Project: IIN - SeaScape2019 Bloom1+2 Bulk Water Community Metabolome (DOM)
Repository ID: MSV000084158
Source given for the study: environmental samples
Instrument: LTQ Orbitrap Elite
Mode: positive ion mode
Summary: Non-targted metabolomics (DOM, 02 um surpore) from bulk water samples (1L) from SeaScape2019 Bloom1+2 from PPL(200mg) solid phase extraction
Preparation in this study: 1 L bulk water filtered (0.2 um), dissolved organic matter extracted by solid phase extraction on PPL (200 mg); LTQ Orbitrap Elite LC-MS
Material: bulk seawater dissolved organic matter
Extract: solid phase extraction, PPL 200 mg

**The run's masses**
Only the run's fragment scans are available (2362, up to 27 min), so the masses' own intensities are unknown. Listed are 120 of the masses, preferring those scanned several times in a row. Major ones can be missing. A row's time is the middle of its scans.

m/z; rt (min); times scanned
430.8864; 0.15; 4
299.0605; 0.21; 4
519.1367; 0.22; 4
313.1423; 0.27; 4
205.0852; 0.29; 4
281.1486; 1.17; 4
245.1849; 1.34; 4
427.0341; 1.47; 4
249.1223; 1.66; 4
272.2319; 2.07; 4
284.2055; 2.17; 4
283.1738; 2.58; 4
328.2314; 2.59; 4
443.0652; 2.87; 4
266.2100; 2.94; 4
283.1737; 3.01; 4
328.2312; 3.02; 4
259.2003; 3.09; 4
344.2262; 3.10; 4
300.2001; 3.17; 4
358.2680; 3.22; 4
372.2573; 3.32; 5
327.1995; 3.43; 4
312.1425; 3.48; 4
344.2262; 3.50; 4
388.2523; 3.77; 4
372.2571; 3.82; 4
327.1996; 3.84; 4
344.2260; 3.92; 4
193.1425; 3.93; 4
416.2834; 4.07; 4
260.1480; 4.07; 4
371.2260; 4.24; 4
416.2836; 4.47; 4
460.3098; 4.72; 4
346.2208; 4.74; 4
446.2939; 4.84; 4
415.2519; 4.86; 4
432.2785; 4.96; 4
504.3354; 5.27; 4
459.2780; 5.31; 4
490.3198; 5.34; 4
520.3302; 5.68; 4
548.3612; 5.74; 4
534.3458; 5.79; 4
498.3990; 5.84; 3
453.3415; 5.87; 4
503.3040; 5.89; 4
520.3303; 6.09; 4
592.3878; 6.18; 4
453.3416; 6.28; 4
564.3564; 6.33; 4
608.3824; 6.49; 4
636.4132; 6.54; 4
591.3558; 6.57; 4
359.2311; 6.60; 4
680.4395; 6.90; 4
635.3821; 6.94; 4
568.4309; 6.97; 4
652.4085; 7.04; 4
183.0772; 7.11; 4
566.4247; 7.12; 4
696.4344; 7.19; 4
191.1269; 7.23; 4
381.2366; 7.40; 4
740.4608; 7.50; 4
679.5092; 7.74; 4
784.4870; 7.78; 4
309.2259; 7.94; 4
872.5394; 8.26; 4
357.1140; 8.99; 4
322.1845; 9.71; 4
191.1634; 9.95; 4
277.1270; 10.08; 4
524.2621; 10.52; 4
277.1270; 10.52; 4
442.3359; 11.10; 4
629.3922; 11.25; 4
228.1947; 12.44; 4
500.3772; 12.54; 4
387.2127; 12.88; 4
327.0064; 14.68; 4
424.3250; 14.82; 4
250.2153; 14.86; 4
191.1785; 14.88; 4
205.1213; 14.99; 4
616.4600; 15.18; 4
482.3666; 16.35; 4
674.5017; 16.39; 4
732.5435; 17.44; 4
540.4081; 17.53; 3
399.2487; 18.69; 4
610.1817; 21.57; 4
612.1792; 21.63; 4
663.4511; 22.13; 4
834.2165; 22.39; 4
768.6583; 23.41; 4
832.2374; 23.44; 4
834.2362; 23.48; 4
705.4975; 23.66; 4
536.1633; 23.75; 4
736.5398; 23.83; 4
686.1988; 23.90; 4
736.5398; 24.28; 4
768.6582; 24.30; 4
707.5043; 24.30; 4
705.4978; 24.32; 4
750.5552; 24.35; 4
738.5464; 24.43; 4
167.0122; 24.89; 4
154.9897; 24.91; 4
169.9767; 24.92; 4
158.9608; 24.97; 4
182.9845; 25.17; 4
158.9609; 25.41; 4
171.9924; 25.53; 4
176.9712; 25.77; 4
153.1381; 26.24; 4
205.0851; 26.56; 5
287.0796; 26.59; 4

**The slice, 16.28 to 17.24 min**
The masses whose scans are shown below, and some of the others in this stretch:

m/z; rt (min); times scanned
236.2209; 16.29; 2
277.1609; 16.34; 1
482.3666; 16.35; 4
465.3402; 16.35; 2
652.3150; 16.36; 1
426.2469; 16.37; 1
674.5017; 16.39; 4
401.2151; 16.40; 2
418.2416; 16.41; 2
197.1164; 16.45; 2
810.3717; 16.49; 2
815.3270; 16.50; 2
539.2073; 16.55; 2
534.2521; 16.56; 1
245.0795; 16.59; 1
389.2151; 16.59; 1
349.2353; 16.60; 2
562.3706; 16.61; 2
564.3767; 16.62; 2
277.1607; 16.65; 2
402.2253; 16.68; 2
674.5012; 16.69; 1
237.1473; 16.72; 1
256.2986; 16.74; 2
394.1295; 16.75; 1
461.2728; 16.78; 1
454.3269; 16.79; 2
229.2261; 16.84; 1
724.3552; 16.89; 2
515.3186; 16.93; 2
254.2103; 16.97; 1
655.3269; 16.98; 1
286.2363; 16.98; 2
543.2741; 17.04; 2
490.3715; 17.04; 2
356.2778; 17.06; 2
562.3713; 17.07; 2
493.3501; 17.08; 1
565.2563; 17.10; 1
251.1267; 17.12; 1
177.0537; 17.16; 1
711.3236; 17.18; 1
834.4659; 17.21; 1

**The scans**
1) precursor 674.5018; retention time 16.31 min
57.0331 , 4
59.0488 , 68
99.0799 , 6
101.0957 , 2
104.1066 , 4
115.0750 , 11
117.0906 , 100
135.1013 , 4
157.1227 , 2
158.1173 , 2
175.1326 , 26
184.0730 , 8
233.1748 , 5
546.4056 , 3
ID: PPG (11), CC(O)COC(C)COC(C)COC(C)COC(C)COC(C)COC(C)COC(C)COC(C)COC(C)COC(C)CO; C33H68O12, [M+NH4]+. No standard was run. (p = 0.92). Class: Organooxygen compounds.
Possible structures for C33H68O12 [M+NH4]+ (probability):
- 92% PPG (11), CC(O)COC(C)COC(C)COC(C)COC(C)COC(C)COC(C)COC(C)COC(C)COC(C)COC(C)CO
- 8% something else
Assigned peaks:
- 233.1748 C12H25O4+
- 175.1326 C9H19O3+
- 117.0906 C6H13O2+
- 115.0750 C6H11O2+
- 99.0799 C6H11O+
- 59.0488 C3H7O+
- 57.0331 C3H5O+

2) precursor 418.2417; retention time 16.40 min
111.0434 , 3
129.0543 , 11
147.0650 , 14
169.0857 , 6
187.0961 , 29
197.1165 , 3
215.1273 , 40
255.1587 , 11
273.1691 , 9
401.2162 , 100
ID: C20H36NO8+; most likely C20H32O8 as [M+NH4]+. No structure assigned. (p = 0.99).
Assigned peaks:
- 401.2162 C20H33O8+ (NH3 lost)
- 273.1691 C14H25O5+ (C6H11NO3 lost)
- 255.1587 C14H23O4+ (C6H13NO4 lost)
- 215.1273 C11H19O4+
- 187.0961 C9H15O4+
- 169.0857 C9H13O3+
- 147.0650 C6H11O4+
- 129.0543 C6H9O3+

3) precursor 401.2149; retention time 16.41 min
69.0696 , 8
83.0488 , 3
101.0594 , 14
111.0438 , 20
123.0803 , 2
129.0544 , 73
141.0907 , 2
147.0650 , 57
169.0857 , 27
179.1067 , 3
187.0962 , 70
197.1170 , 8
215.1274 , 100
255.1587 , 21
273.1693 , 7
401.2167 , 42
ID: Elutes with scan 2, and together they fit one molecule, C20H32O8, as [M+NH4]+ there and [M+H]+ here. So this ion is probably C20H33O8+.
Assigned peaks:
- 401.2167 precursor
- 273.1693 C14H25O5+ (C6H8O3 lost)
- 255.1587 C14H23O4+ (C6H10O4 lost)
- 215.1274 C11H19O4+ (C9H14O4 lost)
- 197.1170 C11H17O3+
- 187.0962 C9H15O4+
- 169.0857 C9H13O3+
- 147.0650 C6H11O4+
- 129.0544 C6H9O3+
- 111.0438 C6H7O2+
- 101.0594 C5H9O2+
- 69.0696 C5H9+

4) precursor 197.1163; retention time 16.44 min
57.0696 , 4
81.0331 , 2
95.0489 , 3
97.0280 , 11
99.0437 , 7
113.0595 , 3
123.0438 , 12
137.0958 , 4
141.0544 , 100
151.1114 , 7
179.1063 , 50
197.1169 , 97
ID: C11H17O3+; most likely C11H16O3 as [M+H]+. No structure assigned. (p = 0.85).
Possible structures for C11H16O3 [M+H]+ (probability):
- 7% 5,5-dimethyl-2-(2-oxopropyl)cyclohexane-1,3-dione, CC(=O)CC1C(=O)CC(C)(C)CC1=O
- 3% 2-tert-butyl-4,8-dioxatricyclo[4.2.1.03,7]nonan-5-one, CC(C)(C)C1C2CC3C(=O)OC1C3O2
- 90% something else
Assigned peaks:
- 197.1169 precursor
- 179.1063 C11H15O2+ (H2O lost)
- 151.1114 C10H15O+ (CH2O2 lost)
- 141.0544 C7H9O3+ (C4H8 lost)
- 137.0958 C9H13O+ (C2H4O2 lost)
- 123.0438 C7H7O2+ (C4H10O lost)
- 99.0437 C5H7O2+ (C6H10O lost)
- 97.0280 C5H5O2+ (C6H12O lost)

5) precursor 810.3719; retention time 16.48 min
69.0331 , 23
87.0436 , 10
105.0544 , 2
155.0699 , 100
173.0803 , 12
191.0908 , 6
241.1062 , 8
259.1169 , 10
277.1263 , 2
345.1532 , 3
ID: [M+NH4]+ of C36H56O19, probably CC(O)CC(=O)OC(C)CC(=O)OC(C)CC(=O)OC(C)CC(=O)OC(C)CC(=O)OC(C)CC(=O)OC(C)CC(=O)OC(C)CC(=O)OC(C)CC(=O)O. (p = 0.74). Class: Carboxylic acids and derivatives.
Possible structures for C36H56O19 [M+NH4]+ (probability):
- 74% CC(O)CC(=O)OC(C)CC(=O)OC(C)CC(=O)OC(C)CC(=O)OC(C)CC(=O)OC(C)CC(=O)OC(C)CC(=O)OC(C)CC(=O)OC(C)CC(=O)O
- 26% something else
Assigned peaks:
- 259.1169 C12H19O6+
- 241.1062 C12H17O5+
- 191.0908 C8H15O5+
- 173.0803 C8H13O4+
- 155.0699 C8H11O3+
- 87.0436 C4H7O2+
- 69.0331 C4H5O+

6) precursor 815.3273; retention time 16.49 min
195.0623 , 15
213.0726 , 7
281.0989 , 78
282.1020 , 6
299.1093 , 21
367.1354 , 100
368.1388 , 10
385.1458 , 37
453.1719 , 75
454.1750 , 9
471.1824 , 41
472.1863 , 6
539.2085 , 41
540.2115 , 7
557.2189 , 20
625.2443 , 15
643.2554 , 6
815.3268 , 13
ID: Elutes with scan 5, and the two masses fit one molecule, C36H56O19, as [M+NH4]+ there and [M+Na]+ here. [M+Na]+ of C36H56O19, probably CC(O)CC(=O)OC(C)CC(=O)OC(C)CC(=O)OC(C)CC(=O)OC(C)CC(=O)OC(C)CC(=O)OC(C)CC(=O)OC(C)CC(=O)OC(C)CC(=O)O. (p = 0.79). Class: Carboxylic acids and derivatives.
Possible structures for C36H56O19 [M+Na]+ (probability):
- 79% CC(O)CC(=O)OC(C)CC(=O)OC(C)CC(=O)OC(C)CC(=O)OC(C)CC(=O)OC(C)CC(=O)OC(C)CC(=O)OC(C)CC(=O)OC(C)CC(=O)O
- 21% something else
Assigned peaks:
- 815.3268 precursor
- 643.2554 C28H44NaO15+ (C8H12O4 lost)
- 625.2443 C28H42NaO14+ (C8H14O5 lost)
- 557.2189 C24H38NaO13+
- 539.2085 C24H36NaO12+
- 471.1824 C20H32NaO11+
- 453.1719 C20H30NaO10+
- 385.1458 C16H26NaO9+
- 367.1354 C16H24NaO8+
- 299.1093 C12H20NaO7+
- 281.0989 C12H18NaO6+
- 213.0726 C8H14NaO5+
- 195.0623 C8H12NaO4+

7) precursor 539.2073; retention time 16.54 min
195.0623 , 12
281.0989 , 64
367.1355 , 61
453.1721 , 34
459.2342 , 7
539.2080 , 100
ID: Ion formula C24H36NaO12+; adduct and structure open. (p = 1.00).
Assigned peaks:
- 539.2080 precursor
- 453.1721 C20H30NaO10+ (C4H6O2 lost)
- 367.1355 C16H24NaO8+ (C8H12O4 lost)
- 281.0989 C12H18NaO6+
- 195.0623 C8H12NaO4+

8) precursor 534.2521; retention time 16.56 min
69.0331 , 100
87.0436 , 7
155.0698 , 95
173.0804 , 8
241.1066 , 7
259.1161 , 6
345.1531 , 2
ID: C24H40NO12+; most likely C24H36O12 as [M+NH4]+. No structure assigned. (p = 0.84). Class: Carboxylic acids and derivatives.
Possible structures for C24H36O12 [M+NH4]+ (probability):
- 41% CC1CC(=O)OC(C)CC(=O)OC(C)CC(=O)OC(C)CC(=O)OC(C)CC(=O)OC(C)CC(=O)O1
- 59% something else
Assigned peaks:
- 259.1161 C12H19O6+
- 241.1066 C12H17O5+
- 173.0804 C8H13O4+
- 155.0698 C8H11O3+
- 87.0436 C4H7O2+
- 69.0331 C4H5O+

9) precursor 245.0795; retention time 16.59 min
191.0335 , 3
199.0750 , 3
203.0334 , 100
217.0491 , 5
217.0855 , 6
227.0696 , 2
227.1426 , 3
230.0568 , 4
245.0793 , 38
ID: Ion formula C14H13O4+; adduct and structure open. (p = 0.98).
Assigned peaks:
- 245.0793 precursor
- 217.0855 C13H13O3+ (CO lost)
- 217.0491 C12H9O4+ (C2H4 lost)
- 203.0334 C11H7O4+ (C3H6 lost)

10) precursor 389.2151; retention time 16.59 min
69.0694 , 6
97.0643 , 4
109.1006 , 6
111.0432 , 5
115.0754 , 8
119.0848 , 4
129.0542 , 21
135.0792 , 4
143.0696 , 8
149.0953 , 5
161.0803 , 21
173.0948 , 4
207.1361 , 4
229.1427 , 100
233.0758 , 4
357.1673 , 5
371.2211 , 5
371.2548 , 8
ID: C19H33O8+; most likely C19H32O8 as [M+H]+. No structure assigned. (p = 0.80).
Possible structures for C19H32O8 [M+H]+ (probability):
- 5% C=CC(=O)OCC(O)COCCCCCCOCC(COC(=O)C=C)OC
- 3% CC(OCCCCOCC1COC2(CCCO2)O1)C1COC2(CCCO2)O1
- 3% C=CC(=O)OCCC(O)COCCCCCCOCC(O)COC(=O)C=C
- 89% something else
Assigned peaks:
- 229.1427 C12H21O4+ (C7H12O4 lost)
- 161.0803 C7H13O4+
- 149.0953 C10H13O+
- 143.0696 C7H11O3+
- 129.0542 C6H9O3+
- 115.0754 C6H11O2+
- 111.0432 C6H7O2+
- 109.1006 C8H13+
- 69.0694 C5H9+

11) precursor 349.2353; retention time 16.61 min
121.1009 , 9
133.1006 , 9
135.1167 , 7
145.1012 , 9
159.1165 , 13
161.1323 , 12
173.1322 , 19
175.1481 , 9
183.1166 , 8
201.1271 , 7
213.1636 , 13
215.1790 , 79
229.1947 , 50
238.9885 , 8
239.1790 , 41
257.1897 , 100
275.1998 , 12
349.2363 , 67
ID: Ion formula C21H33O4+; adduct and structure open. (p = 1.00).
Assigned peaks:
- 349.2363 precursor
- 275.1998 C18H27O2+ (C3H6O2 lost)
- 257.1897 C18H25O+ (C3H8O3 lost)
- 239.1790 C18H23+
- 229.1947 C17H25+ (C4H8O4 lost)
- 215.1790 C16H23+ (C5H10O4 lost)
- 213.1636 C16H21+ (C5H12O4 lost)
- 201.1271 C14H17O+ (C7H16O3 lost)
- 183.1166 C14H15+
- 175.1481 C13H19+ (C8H14O4 lost)
- 173.1322 C13H17+ (C8H16O4 lost)
- 161.1323 C12H17+ (C9H16O4 lost)
- 159.1165 C12H15+ (C9H18O4 lost)
- 145.1012 C11H13+
- 135.1167 C10H15+
- 133.1006 C10H13+
- 121.1009 C9H13+

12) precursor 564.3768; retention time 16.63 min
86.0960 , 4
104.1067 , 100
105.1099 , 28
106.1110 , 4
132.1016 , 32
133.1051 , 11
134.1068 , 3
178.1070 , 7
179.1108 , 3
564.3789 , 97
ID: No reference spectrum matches. Formula candidates: C34H50N3O4+ 0.17. Fragments with one fitting formula: 132.1016 C6H14NO2+, 104.1067 C5H14NO+. Possible markers: 104.1067 (choline).

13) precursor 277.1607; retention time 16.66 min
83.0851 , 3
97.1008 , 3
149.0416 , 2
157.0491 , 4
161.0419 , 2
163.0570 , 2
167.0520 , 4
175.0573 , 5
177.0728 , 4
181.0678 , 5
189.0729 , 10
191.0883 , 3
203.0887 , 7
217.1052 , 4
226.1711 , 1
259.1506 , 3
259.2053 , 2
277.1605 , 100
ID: Ion formula C17H25OS+; adduct and structure open. (p = 0.91).
Assigned peaks:
- 277.1605 precursor
- 259.1506 C17H23S+ (H2O lost)
- 226.1711 C17H22+•
- 203.0887 C13H15S+ (C4H10O lost)
- 191.0883 C12H15S+ (C5H10O lost)
- 189.0729 C12H13S+ (C5H12O lost)
- 181.0678 C10H13OS+ (C7H12 lost)
- 177.0728 C11H13S+ (C6H12O lost)
- 175.0573 C11H11S+ (C6H14O lost)
- 167.0520 C9H11OS+ (C8H14 lost)
- 163.0570 C10H11S+ (C7H14O lost)
- 161.0419 C10H9S+ (C7H16O lost)
- 149.0416 C9H9S+ (C8H16O lost)
- 97.1008 C7H13+ (C10H12OS lost)
- 83.0851 C6H11+ (C11H14OS lost)

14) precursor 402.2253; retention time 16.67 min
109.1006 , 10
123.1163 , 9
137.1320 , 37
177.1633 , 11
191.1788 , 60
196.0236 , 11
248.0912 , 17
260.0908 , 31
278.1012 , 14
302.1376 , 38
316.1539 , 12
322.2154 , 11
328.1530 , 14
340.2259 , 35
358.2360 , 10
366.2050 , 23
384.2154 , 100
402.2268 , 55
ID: Ion formula C23H32NO5+; adduct and structure open. (p = 1.00).
Assigned peaks:
- 402.2268 precursor
- 384.2154 C23H30NO4+ (H2O lost)
- 366.2050 C23H28NO3+ (2 H2O lost)
- 358.2360 C22H32NO3+ (CO2 lost)
- 340.2259 C22H30NO2+ (CH2O3 lost)
- 328.1530 C19H22NO4+ (C4H10O lost)
- 322.2154 C22H28NO+ (CH4O4 lost)
- 316.1539 C18H22NO4+ (C5H10O lost)
- 302.1376 C17H20NO4+ (C6H12O lost)
- 278.1012 C14H16NO5+ (C9H16 lost)
- 260.0908 C14H14NO4+ (C9H18O lost)
- 248.0912 C13H14NO4+ (C10H18O lost)
- 196.0236 C8H6NO5+
- 191.1788 C14H23+
- 177.1633 C13H21+
- 137.1320 C10H17+
- 123.1163 C9H15+
- 109.1006 C8H13+

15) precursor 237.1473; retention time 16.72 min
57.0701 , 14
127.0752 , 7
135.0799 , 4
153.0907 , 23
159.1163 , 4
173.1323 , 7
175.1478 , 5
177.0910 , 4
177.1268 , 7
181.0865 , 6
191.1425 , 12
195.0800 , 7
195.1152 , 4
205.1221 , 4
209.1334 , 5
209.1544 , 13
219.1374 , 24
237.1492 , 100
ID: Ion formula C14H21O3+; adduct and structure open. (p = 1.00).
Assigned peaks:
- 237.1492 precursor
- 219.1374 C14H19O2+ (H2O lost)
- 205.1221 C13H17O2+ (CH4O lost)
- 191.1425 C13H19O+ (CH2O2 lost)
- 181.0865 C10H13O3+ (C4H8 lost)
- 177.1268 C12H17O+ (C2H4O2 lost)
- 177.0910 C11H13O2+ (C3H8O lost)
- 175.1478 C13H19+ (CH2O3 lost)
- 173.1323 C13H17+ (CH2O2 + H2O lost)
- 159.1163 C12H15+ (C2H6O3 lost)
- 153.0907 C9H13O2+ (C5H8O lost)
- 135.0799 C9H11O+ (C5H10O2 lost)
- 127.0752 C7H11O2+ (C7H10O lost)
- 57.0701 C4H9+ (C10H12O3 lost)

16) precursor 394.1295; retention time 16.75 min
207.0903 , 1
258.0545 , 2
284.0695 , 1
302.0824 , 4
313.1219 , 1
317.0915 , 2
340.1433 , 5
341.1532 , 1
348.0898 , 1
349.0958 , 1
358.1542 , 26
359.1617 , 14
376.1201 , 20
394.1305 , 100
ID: C22H21ClN3O2+; most likely C22H20ClN3O2 as [M+H]+. No structure assigned. (p = 0.87).
Assigned peaks:
- 394.1305 precursor
- 376.1201 C22H19ClN3O+ (H2O lost)
- 359.1617 C22H21N3O2+•
- 358.1542 C22H20N3O2+ (HCl lost)
- 340.1433 C22H18N3O+
- 207.0903 C14H11N2+ (C8H10ClNO2 lost)

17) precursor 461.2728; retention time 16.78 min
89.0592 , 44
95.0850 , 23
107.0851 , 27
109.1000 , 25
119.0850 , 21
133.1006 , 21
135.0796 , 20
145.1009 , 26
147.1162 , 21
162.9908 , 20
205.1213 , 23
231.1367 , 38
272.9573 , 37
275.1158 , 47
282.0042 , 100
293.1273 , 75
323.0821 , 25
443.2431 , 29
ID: Best ion formula, uncertain: C23H41O9+. The call may need more than this one scan.

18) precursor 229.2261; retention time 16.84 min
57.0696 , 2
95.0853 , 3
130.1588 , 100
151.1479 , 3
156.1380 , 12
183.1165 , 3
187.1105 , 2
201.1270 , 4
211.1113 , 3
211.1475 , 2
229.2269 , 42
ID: C13H29N2O+; most likely C13H28N2O as [M+H]+. No structure assigned. (p = 0.94).
Possible structures for C13H28N2O [M+H]+ (probability):
- 22% 1,1,3-tributylurea, CCCCNC(=O)N(CCCC)CCCC
- 78% something else
Assigned peaks:
- 229.2269 precursor
- 156.1380 C9H18NO+ (C4H11N lost)
- 130.1588 C8H20N+ (C5H9NO lost)

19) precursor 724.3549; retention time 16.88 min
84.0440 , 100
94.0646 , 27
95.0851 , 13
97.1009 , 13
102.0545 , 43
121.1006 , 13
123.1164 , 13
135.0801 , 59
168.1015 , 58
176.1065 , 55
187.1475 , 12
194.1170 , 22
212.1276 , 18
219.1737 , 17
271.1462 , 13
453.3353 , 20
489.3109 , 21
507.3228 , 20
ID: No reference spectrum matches. Formula candidates: C33H60NO12P2+ 0.83; C42H50N3O8+ 0.10. If right, neutral C33H59NO12P2, [M+H]+. If C33H60NO12P2+: peaks explained: 507.3228 C29H48O5P+, 453.3353 C30H45O3+, 219.1737 C15H23O+, 212.1276 C11H18NO3+, 194.1170 C11H16NO2+, 187.1475 C14H19+, 176.1065 C11H14NO+, 168.1015 C9H14NO2+, 135.0801 C9H11O+, 123.1164 C9H15+, 121.1006 C9H13+, 102.0545 C4H8NO2+, 97.1009 C7H13+, 95.0851 C7H11+, 94.0646 C6H8N+, 84.0440 C4H6NO+.

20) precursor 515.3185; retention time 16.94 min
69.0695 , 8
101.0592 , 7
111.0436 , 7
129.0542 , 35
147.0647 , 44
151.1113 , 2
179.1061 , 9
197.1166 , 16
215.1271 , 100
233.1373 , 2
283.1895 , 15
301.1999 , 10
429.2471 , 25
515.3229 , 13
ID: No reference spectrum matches. Formula candidates: C27H47O9+ 0.80. If right, neutral C27H46O9, [M+H]+. If C27H47O9+: peaks explained: 429.2471 C22H37O8+, 301.1999 C16H29O5+, 283.1895 C16H27O4+, 215.1271 C11H19O4+, 197.1166 C11H17O3+, 179.1061 C11H15O2+, 147.0647 C6H11O4+, 129.0542 C6H9O3+, 111.0436 C6H7O2+, 101.0592 C5H9O2+, 69.0695 C5H9+.

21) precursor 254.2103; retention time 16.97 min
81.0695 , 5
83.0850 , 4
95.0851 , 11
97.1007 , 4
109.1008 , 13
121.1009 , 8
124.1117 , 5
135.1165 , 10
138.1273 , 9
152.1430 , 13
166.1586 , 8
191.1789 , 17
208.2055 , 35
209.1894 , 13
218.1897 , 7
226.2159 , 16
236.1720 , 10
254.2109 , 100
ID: Ion formula C15H28NO2+; adduct and structure open. (p = 0.99).
Assigned peaks:
- 254.2109 precursor
- 226.2159 C14H28NO+ (CO lost)
- 218.1897 C15H24N+ (2 H2O lost)
- 209.1894 C14H25O+ (CH3NO lost)
- 208.2055 C14H26N+ (CH2O2 lost)
- 191.1789 C14H23+ (CH5NO2 lost)
- 166.1586 C11H20N+ (C4H8O2 lost)
- 152.1430 C10H18N+ (C5H10O2 lost)
- 138.1273 C9H16N+ (C6H12O2 lost)
- 135.1165 C10H15+ (C5H13NO2 lost)
- 124.1117 C8H14N+ (C7H14O2 lost)
- 121.1009 C9H13+ (C6H15NO2 lost)
- 109.1008 C8H13+ (C7H15NO2 lost)
- 97.1007 C7H13+ (C8H15NO2 lost)
- 95.0851 C7H11+ (C8H17NO2 lost)
- 83.0850 C6H11+ (C9H17NO2 lost)
- 81.0695 C6H9+ (C9H19NO2 lost)

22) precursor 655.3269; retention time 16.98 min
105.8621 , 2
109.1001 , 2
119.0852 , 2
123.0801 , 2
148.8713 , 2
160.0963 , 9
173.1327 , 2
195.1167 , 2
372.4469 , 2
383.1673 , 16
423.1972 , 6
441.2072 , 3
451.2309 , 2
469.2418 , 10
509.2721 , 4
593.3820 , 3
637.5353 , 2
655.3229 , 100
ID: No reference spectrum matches. No formula scored well. Losses from the precursor: C6H10O4 to 509.2721. Fragments with one fitting formula: 160.0963 C7H14NO3+, 123.0801 C8H11O+, 119.0852 C9H11+.

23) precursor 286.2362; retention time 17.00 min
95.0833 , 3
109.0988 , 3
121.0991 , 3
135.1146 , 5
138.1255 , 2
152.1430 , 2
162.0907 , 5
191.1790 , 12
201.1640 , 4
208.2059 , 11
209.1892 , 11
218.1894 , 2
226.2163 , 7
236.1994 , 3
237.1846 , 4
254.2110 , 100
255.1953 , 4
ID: C16H32NO3+; most likely C16H31NO3 as [M+H]+. No structure assigned. (p = 0.97).
Assigned peaks:
- 254.2110 C15H28NO2+ (CH4O lost)
- 226.2163 C14H28NO+ (C2H4O2 lost)
- 209.1892 C14H25O+ (C2H7NO2 lost)
- 208.2059 C14H26N+ (C2H6O3 lost)
- 191.1790 C14H23+

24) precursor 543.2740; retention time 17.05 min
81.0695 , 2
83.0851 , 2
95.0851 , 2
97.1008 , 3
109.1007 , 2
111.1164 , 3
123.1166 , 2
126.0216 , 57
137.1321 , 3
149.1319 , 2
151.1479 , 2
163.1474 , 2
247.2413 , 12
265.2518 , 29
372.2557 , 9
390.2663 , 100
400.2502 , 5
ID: C23H47N2O8S2+; most likely C23H46N2O8S2 as [M+H]+. No structure assigned. (p = 0.78).
Assigned peaks:
- 400.2502 C21H38NO4S+
- 390.2663 C20H40NO4S+ (C3H7NO4S lost)
- 372.2557 C20H38NO3S+ (C3H9NO5S lost)
- 265.2518 C18H33O+
- 247.2413 C18H31+
- 126.0216 C2H8NO3S+

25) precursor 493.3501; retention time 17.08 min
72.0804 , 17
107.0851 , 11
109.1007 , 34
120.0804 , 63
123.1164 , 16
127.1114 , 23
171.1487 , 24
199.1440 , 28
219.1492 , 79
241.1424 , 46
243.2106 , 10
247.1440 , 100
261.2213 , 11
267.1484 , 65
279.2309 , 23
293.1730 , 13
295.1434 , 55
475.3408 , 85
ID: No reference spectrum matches. Formula candidates: C30H45N4O2+ 0.13. Losses from the precursor: H2O to 475.3408. Fragments with one fitting formula: 171.1487 C9H19N2O+, 127.1114 C8H15O+, 123.1164 C9H15+, 120.0804 C8H10N+, 109.1007 C8H13+, 107.0851 C8H11+, 72.0804 C4H10N+. Possible markers: 120.0804 (phenylalanine immonium).

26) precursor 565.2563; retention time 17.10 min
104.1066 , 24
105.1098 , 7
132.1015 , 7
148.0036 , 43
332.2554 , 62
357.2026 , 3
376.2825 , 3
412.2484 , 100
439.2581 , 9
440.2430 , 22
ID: Appears at about the same time as scan 24, and the two masses fit one molecule, C23H46N2O8S2, as [M+H]+ there and [M+Na]+ here. The ion is then C23H46N2NaO8S2+.
Assigned peaks:
- 440.2430 C21H39NNaO5S+ (C2H7NO3S lost)
- 439.2581 C21H40N2NaO4S+ (C2H6O4S lost)
- 412.2484 C20H39NNaO4S+ (C3H7NO4S lost)
- 332.2554 C19H35NNaO2+
- 148.0036 C2H7NNaO3S+
- 132.1015 C6H14NO2+
- 104.1066 C5H14NO+

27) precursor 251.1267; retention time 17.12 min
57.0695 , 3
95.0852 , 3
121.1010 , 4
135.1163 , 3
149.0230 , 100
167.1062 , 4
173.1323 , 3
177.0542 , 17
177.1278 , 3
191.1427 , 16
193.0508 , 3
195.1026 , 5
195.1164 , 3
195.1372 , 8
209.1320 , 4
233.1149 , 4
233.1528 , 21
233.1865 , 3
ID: C14H19O4+; most likely C14H18O4 as [M+H]+. No structure assigned. (p = 0.94). Class: Benzene and substituted derivatives.
Assigned peaks:
- 195.1372 C12H19O2+ (C2O2 lost)
- 177.0542 C10H9O3+ (C4H10O lost)
- 149.0230 C8H5O3+ (C6H14O lost)

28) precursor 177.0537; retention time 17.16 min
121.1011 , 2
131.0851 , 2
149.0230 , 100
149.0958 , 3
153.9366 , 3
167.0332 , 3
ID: Best ion formula, uncertain: C10H9O3+. (p = 0.57).
Possible structures for C10H10O4 [M+H-H2O]+ (probability):
- 12% Monoethyl phthalate, CCOC(=O)c1ccccc1C(=O)O
- 88% something else
Assigned peaks:
- 149.0230 C8H5O3+ (C2H4 lost)

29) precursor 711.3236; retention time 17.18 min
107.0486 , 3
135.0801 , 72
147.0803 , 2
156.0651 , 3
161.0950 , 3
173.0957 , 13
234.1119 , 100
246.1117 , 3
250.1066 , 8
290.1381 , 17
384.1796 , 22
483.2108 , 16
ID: Best ion formula, uncertain: C41H47N2O9+. (p = 0.71).
Assigned peaks:
- 483.2108 C26H31N2O7+
- 384.1796 C22H26NO5+
- 290.1381 C16H20NO4+
- 250.1066 C13H16NO4+
- 234.1119 C13H16NO3+
- 173.0957 C12H13O+
- 135.0801 C9H11O+

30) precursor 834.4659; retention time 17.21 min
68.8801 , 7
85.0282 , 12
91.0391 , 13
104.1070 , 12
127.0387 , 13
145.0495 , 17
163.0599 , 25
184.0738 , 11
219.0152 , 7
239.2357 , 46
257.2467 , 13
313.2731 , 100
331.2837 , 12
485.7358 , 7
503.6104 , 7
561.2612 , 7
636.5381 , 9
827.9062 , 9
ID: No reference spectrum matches. No formula scored well. Fragments with one fitting formula: 163.0599 C6H11O5+, 145.0495 C6H9O4+, 127.0387 C6H7O3+, 104.1070 C5H14NO+, 91.0391 C3H7O3+, 85.0282 C4H5O2+. Possible markers: 163.0599 (hexose oxonium).

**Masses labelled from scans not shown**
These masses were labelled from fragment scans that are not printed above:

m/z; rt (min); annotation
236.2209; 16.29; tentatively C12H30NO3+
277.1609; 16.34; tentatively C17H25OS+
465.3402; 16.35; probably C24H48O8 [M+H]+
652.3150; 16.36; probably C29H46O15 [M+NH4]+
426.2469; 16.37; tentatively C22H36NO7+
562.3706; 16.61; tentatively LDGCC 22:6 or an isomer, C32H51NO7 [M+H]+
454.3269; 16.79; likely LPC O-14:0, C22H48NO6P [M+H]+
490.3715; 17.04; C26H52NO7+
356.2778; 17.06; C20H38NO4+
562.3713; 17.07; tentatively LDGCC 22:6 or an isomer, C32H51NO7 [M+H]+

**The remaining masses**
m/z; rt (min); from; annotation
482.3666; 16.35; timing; probably [M+NH4]+ of the molecule that gives 465.3402 (C24H48O8)
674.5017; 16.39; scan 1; PPG (11), C33H68O12 [M+NH4]+, usually a lab contaminant
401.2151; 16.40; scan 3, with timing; probably [M+H]+ of the molecule that gives 418.2416 (C20H32O8)
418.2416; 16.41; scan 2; probably C20H32O8 [M+NH4]+
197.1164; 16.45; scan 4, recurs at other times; probably C11H16O3 [M+H]+ (perhaps background, or a peak's tail)
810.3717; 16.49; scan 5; likely CC(O)CC(=O)OC(C)CC(=O)OC(C)CC(=O)OC(C)CC(=O)OC(C)CC(=O)OC(C)CC(=O)OC(C)CC(=O)OC(C)CC(=O)OC(C)CC(=O)O, C36H56O19 [M+NH4]+, usually a lab contaminant
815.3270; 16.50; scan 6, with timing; probably [M+Na]+ of the molecule that gives 810.3717 (C36H56O19), usually a lab contaminant
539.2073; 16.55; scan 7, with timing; probably [M+Na]+ of the molecule that gives 534.2521 (C24H36O12)
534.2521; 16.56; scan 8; probably C24H36O12 [M+NH4]+
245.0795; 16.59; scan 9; C14H13O4+
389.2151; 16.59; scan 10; probably C19H32O8 [M+H]+
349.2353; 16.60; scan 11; C21H33O4+
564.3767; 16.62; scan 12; unknown
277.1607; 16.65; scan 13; C17H25OS+
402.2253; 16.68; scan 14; C23H32NO5+
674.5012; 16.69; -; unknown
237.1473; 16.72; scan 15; C14H21O3+
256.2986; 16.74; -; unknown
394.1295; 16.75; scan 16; probably C22H20ClN3O2 [M+H]+
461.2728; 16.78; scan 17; tentatively C23H41O9+
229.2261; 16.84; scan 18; probably C13H28N2O [M+H]+
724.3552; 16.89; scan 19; unknown
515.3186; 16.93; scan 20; unknown
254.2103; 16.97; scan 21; C15H28NO2+
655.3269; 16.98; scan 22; unknown
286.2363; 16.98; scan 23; probably C16H31NO3 [M+H]+
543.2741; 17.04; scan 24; probably C23H46N2O8S2 [M+H]+
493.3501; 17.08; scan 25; unknown
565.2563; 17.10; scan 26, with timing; probably [M+Na]+ of the molecule that gives 543.2741 (C23H46N2O8S2)
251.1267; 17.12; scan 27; probably C14H18O4 [M+H]+
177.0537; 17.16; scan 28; tentatively C10H9O3+
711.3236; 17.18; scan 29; tentatively C41H47N2O9+
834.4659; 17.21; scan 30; unknown

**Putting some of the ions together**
- At 16.35 min, 2 masses probably come from one molecule, C24H48O8: 465.3402 [M+H]+ and 482.3666 [M+NH4]+.
- At 16.41 min, 2 masses probably come from one molecule, C20H32O8: 418.2416 [M+NH4]+ and 401.2151 [M+H]+.
- At 16.49 min, 2 masses probably come from one molecule, likely CC(O)CC(=O)OC(C)CC(=O)OC(C)CC(=O)OC(C)CC(=O)OC(C)CC(=O)OC(C)CC(=O)OC(C)CC(=O)OC(C)CC(=O)OC(C)CC(=O)O (C36H56O19), usually a lab contaminant: 810.3717 [M+NH4]+ and 815.3270 [M+Na]+.
- At 16.56 min, 2 masses probably come from one molecule, C24H36O12: 534.2521 [M+NH4]+ and 539.2073 [M+Na]+.
- At 17.04 min, 2 masses probably come from one molecule, C23H46N2O8S2: 543.2741 [M+H]+ and 565.2563 [M+Na]+.